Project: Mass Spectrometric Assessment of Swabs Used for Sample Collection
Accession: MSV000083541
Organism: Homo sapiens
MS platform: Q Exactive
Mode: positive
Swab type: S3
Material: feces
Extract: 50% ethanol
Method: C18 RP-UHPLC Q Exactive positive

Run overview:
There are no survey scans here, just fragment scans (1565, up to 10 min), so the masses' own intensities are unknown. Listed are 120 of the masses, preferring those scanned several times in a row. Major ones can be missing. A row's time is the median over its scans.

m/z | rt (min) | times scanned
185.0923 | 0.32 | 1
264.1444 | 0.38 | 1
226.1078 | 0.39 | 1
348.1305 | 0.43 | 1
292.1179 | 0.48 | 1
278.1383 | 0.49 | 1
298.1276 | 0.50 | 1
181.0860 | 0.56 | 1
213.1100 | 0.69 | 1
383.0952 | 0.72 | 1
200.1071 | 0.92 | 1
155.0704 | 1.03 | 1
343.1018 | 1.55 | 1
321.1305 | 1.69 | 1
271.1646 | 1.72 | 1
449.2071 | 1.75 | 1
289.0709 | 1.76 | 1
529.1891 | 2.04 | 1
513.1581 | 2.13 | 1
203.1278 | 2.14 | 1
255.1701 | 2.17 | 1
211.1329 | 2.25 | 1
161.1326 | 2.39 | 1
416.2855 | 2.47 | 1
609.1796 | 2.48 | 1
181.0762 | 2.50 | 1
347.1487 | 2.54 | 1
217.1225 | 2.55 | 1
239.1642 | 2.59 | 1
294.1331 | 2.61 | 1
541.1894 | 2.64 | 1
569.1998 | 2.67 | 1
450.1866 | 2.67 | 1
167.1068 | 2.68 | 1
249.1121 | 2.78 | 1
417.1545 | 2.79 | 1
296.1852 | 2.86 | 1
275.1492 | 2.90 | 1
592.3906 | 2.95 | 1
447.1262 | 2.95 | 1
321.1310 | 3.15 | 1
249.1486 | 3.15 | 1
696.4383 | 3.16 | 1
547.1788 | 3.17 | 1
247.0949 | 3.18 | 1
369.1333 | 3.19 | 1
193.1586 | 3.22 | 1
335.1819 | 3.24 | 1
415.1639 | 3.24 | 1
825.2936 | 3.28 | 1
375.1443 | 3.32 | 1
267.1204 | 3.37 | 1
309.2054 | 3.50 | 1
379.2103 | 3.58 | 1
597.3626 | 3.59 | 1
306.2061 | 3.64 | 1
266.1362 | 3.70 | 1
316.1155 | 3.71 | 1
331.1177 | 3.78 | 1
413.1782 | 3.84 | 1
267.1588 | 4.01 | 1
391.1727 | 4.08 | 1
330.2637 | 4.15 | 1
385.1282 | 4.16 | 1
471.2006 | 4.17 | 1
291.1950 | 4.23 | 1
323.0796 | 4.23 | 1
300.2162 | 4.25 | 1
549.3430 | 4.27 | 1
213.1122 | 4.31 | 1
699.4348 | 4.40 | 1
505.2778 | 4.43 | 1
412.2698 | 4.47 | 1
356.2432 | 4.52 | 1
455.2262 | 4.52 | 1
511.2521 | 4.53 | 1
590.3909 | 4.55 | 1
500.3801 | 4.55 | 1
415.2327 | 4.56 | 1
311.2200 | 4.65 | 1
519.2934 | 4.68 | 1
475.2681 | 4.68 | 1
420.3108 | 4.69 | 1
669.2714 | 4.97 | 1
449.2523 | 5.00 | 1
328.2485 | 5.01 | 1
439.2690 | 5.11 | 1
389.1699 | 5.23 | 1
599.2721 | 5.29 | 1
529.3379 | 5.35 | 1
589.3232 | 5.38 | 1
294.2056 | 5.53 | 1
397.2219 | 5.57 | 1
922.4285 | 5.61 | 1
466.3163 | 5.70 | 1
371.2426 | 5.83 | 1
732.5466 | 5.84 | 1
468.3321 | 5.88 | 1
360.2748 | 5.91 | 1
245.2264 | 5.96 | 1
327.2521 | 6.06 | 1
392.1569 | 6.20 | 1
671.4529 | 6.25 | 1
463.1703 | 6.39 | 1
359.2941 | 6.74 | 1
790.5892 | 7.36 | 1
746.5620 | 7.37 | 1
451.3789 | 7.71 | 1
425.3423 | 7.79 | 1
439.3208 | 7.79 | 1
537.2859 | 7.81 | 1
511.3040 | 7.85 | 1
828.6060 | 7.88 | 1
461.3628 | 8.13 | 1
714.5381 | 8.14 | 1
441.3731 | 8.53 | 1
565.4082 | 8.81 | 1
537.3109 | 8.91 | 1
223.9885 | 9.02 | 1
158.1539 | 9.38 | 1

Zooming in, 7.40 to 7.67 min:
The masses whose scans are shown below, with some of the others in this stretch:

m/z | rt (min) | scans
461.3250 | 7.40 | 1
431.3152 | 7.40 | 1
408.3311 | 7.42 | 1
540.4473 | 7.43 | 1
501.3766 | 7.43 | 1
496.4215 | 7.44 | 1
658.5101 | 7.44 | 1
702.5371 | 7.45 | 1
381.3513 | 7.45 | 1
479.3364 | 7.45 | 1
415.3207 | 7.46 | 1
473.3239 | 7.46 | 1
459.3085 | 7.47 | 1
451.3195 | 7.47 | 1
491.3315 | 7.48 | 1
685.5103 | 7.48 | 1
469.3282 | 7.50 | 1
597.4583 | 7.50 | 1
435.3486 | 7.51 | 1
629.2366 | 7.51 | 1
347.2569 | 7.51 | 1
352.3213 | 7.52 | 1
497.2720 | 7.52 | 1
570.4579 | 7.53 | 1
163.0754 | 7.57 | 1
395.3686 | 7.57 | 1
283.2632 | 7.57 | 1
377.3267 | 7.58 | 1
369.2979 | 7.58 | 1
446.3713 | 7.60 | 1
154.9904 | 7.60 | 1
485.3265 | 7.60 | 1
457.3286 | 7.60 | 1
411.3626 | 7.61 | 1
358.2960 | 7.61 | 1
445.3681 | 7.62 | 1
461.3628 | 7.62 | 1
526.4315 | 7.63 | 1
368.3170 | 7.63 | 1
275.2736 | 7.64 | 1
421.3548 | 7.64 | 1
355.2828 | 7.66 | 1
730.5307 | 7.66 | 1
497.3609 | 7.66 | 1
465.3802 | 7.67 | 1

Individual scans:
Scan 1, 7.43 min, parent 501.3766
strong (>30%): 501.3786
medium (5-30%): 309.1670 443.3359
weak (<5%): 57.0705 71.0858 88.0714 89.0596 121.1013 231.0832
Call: Composition C26H54NaO7+; not identified further. Class: Organooxygen compounds. This ion alone may not settle the call.

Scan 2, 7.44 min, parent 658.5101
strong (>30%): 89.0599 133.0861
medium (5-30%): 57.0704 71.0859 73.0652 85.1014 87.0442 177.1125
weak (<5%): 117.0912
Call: [M+NH4]+ of C33H68O11; a weak lead is C13-Alcohol-10-ethoxylate, CCCCCCCCCCCCCOCCOCCOCCOCCOCCOCCOCCOCCOCCOCCO or something close to it. Class: Organooxygen compounds.
Chance of each structure for C33H68O11 [M+NH4]+:
- 0.38 C13-Alcohol-10-ethoxylate, CCCCCCCCCCCCCOCCOCCOCCOCCOCCOCCOCCOCCOCCOCCO
- 0.04 CC(C)CCCCCCCCCCOCCOCCOCCOCCOCCOCCOCCOCCOCCOCCO
- 0.58 not listed

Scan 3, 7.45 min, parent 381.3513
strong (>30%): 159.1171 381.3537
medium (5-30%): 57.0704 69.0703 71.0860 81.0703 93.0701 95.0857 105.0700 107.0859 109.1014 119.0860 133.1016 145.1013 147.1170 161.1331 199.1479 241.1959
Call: Best ion formula, uncertain: C28H45+.

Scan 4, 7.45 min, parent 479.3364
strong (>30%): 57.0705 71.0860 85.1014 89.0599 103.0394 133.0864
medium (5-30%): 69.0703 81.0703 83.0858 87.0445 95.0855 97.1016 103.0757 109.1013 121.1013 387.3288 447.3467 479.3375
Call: Composition C28H47O6+; not identified further.

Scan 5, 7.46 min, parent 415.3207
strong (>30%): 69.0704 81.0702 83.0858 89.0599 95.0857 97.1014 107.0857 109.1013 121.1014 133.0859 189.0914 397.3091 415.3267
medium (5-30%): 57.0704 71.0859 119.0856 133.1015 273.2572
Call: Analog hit: cholestan-6-oxo-3,5-diol (LMST01010126) | CC(C)CCCC(C)C1CCC2C3CC(=O)C4(O)CC(O)CCC4(C)C3CCC12C | [M+H-H2O]+ | delta +13.9793 | +O -H2. Ion formula C27H43O3+. Treat the relationship as a lead only.

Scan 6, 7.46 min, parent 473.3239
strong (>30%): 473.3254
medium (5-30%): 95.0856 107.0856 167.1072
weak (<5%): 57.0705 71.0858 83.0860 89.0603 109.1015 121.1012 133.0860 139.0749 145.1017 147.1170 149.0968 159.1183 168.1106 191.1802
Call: Best ion formula, uncertain: C27H46NaO5+.

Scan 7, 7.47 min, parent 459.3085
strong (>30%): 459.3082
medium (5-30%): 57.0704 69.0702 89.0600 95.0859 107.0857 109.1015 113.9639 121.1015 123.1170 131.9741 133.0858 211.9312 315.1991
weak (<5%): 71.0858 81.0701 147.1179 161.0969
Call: Fragments with one fitting formula: 107.0857 C8H11+, 95.0859 C7H11+, 89.0600 C4H9O2+, 69.0702 C5H9+, 57.0704 C4H9+. Possible markers: 89.0600 (polyethylene glycol unit).

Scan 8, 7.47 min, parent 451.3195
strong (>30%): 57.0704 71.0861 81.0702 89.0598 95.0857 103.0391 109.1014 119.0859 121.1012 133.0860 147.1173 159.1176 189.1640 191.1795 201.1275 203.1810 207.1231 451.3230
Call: Fragments with one fitting formula: 133.0860 C6H13O3+, 103.0391 C4H7O3+, 95.0857 C7H11+, 89.0598 C4H9O2+, 57.0704 C4H9+. Possible markers: 133.0860 (polyethylene glycol unit), 89.0598 (polyethylene glycol unit). Formula candidates: C23H48O6P+, score 0.11. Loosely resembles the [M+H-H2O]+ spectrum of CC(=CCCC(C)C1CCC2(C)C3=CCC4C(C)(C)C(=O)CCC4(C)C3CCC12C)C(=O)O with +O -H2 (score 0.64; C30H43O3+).

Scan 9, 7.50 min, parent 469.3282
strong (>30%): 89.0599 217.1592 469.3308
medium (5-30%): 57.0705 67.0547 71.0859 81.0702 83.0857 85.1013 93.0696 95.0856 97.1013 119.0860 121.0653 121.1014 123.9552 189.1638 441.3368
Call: Best ion formula, uncertain: C28H46NaO4+. This ion alone may not settle the call.

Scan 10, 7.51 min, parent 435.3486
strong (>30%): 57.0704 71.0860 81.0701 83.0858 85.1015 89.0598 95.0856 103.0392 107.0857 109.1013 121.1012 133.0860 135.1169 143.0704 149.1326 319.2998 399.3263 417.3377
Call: Composition C27H47O4+; not identified further.
Chance of each structure for C27H46O4 [M+H]+:
- 0.05 cholest-7-en-3beta,5alpha,6alpha,9alpha-tetrol, CC(C)CCCC(C)C1CCC2C3=CC(O)C4(O)CC(O)CCC4(C)C3(O)CCC21C
- 0.04 CC(C)CCCC(C)C1CCC2C3CC(=O)OC4(O)CC(O)CCC4(C)C3CCC12C (in silico)
- 0.04 CC(C)CCCC(C)C1CCC2C3OC(=O)CC4C(O)C(O)CCC4(C)C3CCC12C
- 0.87 not listed

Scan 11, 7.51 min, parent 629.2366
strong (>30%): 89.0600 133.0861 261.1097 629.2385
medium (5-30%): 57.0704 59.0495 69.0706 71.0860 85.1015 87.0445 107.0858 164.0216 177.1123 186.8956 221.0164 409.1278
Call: Fragments with one fitting formula: 133.0861 C6H13O3+, 107.0858 C8H11+, 89.0600 C4H9O2+, 71.0860 C5H11+, 57.0704 C4H9+. Possible markers: 133.0861 (polyethylene glycol unit), 89.0600 (polyethylene glycol unit).

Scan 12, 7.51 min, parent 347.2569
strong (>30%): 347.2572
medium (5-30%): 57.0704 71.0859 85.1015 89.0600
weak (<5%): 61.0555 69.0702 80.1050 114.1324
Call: Best ion formula, uncertain: C20H36NaO3+. This ion alone may not settle the call.

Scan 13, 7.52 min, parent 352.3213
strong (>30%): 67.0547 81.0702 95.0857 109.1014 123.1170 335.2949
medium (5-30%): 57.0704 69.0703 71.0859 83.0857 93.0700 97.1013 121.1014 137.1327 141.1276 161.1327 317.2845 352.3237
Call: Neutral losses: NH3 to 335.2949, H2O + NH3 to 317.2845. A weak lead: FA 22:3, C22H38O2, [M+NH4]+.

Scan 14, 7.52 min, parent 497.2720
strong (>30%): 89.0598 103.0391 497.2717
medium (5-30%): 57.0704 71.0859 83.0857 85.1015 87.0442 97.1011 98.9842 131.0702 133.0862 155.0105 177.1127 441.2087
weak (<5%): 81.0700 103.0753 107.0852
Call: Neutral losses: C4H8 to 441.2087. Ion C24H42NaO9+, likely [M+Na]+ of C24H42O9; structure open. This scan alone may not settle the call.

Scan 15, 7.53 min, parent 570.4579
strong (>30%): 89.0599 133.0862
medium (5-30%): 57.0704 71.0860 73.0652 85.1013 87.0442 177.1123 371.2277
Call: [M+NH4]+ of C29H60O9; a weak lead is CCCCCCCCCCCCCOCCOCCOCCOCCOCCOCCOCCOCCO or something close to it. Class: Organooxygen compounds.
Chance of each structure for C29H60O9 [M+NH4]+:
- 0.41 CCCCCCCCCCCCCOCCOCCOCCOCCOCCOCCOCCOCCO
- 0.10 CC(C)CCCCCCCCCCOCCOCCOCCOCCOCCOCCOCCOCCO
- 0.49 not listed

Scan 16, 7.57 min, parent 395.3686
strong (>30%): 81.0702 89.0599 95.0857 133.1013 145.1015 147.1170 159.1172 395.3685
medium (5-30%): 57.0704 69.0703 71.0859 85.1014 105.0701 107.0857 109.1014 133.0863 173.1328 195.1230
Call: Best ion formula, uncertain: C29H47+.

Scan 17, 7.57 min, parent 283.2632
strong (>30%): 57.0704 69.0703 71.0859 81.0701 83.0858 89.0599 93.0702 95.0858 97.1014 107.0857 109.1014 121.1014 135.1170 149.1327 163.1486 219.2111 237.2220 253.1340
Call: [M+H]+ of C18H34O2. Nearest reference: FA 18:1; the fit is partial. Class: fatty acid.

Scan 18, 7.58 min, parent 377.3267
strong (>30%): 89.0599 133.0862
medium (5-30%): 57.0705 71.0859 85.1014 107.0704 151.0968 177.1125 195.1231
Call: [M+H]+ of C21H44O5; a weak lead is 2-[2-[2-(2-tridecoxyethoxy)ethoxy]ethoxy]ethanol, CCCCCCCCCCCCCOCCOCCOCCOCCO or something close to it. Class: Organooxygen compounds.

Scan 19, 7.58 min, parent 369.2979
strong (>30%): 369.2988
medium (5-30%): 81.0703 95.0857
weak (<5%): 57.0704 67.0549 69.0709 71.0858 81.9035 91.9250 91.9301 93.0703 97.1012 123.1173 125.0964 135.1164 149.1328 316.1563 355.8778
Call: Best ion formula, uncertain: C22H41O4+. This scan alone may not settle the call.

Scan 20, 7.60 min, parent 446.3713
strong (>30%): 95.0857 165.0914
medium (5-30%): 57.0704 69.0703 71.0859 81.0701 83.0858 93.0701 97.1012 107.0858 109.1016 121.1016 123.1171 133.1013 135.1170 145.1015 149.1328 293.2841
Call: Best ion formula, uncertain: C29H49O3+. The selected precursor is its M+1 isotope peak.

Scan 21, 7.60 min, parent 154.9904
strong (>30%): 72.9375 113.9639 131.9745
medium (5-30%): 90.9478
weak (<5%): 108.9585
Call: Reads as inorganic or metal-containing ion.

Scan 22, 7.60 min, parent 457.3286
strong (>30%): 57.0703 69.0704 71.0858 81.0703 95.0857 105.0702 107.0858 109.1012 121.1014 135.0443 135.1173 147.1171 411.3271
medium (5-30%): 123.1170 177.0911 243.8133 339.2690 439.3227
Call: Best ion formula, uncertain: C29H45O4+. This scan alone may not settle the call.

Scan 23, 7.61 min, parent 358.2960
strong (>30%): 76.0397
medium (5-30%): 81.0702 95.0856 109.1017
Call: Best ion formula, uncertain: C20H40NO4+.

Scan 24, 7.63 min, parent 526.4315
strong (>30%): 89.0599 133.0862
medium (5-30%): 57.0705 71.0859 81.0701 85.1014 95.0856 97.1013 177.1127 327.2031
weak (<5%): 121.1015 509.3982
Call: [M+NH4]+ of C27H56O8; a weak lead is CCCCCCCCCCCCCOCCOCCOCCOCCOCCOCCOCCO or something close to it. Class: Organooxygen compounds.

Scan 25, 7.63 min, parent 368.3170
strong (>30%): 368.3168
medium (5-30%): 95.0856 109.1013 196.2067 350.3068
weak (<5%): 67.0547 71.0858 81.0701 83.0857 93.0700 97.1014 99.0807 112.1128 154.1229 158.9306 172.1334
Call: Composition C22H42NO3+; not identified further.

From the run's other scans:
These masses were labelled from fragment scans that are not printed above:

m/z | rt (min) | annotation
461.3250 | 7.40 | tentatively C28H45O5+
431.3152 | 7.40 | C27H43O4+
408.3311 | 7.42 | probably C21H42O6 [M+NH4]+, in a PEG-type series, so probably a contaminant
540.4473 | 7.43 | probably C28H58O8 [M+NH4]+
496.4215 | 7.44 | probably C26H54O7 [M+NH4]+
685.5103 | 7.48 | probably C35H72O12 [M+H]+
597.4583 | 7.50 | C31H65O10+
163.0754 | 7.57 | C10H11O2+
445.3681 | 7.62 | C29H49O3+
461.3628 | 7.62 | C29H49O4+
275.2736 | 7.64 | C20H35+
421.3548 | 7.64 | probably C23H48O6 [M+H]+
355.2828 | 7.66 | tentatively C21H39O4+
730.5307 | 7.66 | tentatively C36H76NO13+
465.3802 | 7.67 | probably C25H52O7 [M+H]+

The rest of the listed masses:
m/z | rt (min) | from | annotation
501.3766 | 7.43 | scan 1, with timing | probably [M+Na]+ of the molecule that gives 496.4215 (C26H54O7)
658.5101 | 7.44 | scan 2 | tentatively C13-Alcohol-10-ethoxylate or an isomer, C33H68O11 [M+NH4]+, usually a lab contaminant
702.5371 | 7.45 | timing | probably [M+NH4]+ of the molecule that gives 685.5103 (C35H72O12)
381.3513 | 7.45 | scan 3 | tentatively C28H45+
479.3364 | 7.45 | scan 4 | C28H47O6+
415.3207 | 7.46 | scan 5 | C27H43O3+
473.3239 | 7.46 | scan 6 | tentatively C27H46NaO5+
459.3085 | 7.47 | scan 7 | unassigned
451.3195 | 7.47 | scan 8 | unassigned
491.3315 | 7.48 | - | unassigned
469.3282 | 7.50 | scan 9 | tentatively C28H46NaO4+
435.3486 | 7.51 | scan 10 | C27H47O4+
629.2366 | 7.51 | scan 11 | unassigned
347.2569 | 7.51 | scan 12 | tentatively C20H36NaO3+
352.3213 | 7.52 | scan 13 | tentatively FA 22:3, C22H38O2 [M+NH4]+
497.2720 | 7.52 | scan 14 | probably C24H42O9 [M+Na]+
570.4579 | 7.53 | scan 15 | tentatively CCCCCCCCCCCCCOCCOCCOCCOCCOCCOCCOCCOCCO or an isomer, C29H60O9 [M+NH4]+, usually a lab contaminant
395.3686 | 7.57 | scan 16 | tentatively C29H47+
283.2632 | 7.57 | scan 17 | tentatively FA 18:1 or an isomer, C18H34O2 [M+H]+
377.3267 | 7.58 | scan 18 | tentatively 2-[2-[2-(2-tridecoxyethoxy)ethoxy]ethoxy]ethanol or an isomer, C21H44O5 [M+H]+, usually a lab contaminant
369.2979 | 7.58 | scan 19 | tentatively C22H41O4+
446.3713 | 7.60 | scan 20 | perhaps an isotope peak of C29H49O3+
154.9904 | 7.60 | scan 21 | probably an inorganic or metal-containing ion
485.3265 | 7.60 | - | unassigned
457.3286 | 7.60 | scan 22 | tentatively C29H45O4+
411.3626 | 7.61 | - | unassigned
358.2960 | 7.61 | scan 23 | tentatively C20H40NO4+
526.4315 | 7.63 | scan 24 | tentatively CCCCCCCCCCCCCOCCOCCOCCOCCOCCOCCOCCO or an isomer, C27H56O8 [M+NH4]+, usually a lab contaminant
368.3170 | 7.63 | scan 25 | C22H42NO3+
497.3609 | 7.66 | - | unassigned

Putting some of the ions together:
- At 7.44 min, 2 masses probably come from one molecule, C26H54O7: 496.4215 [M+NH4]+ and 501.3766 [M+Na]+.
- At 7.48 min, 2 masses probably come from one molecule, C35H72O12: 685.5103 [M+H]+ and 702.5371 [M+NH4]+.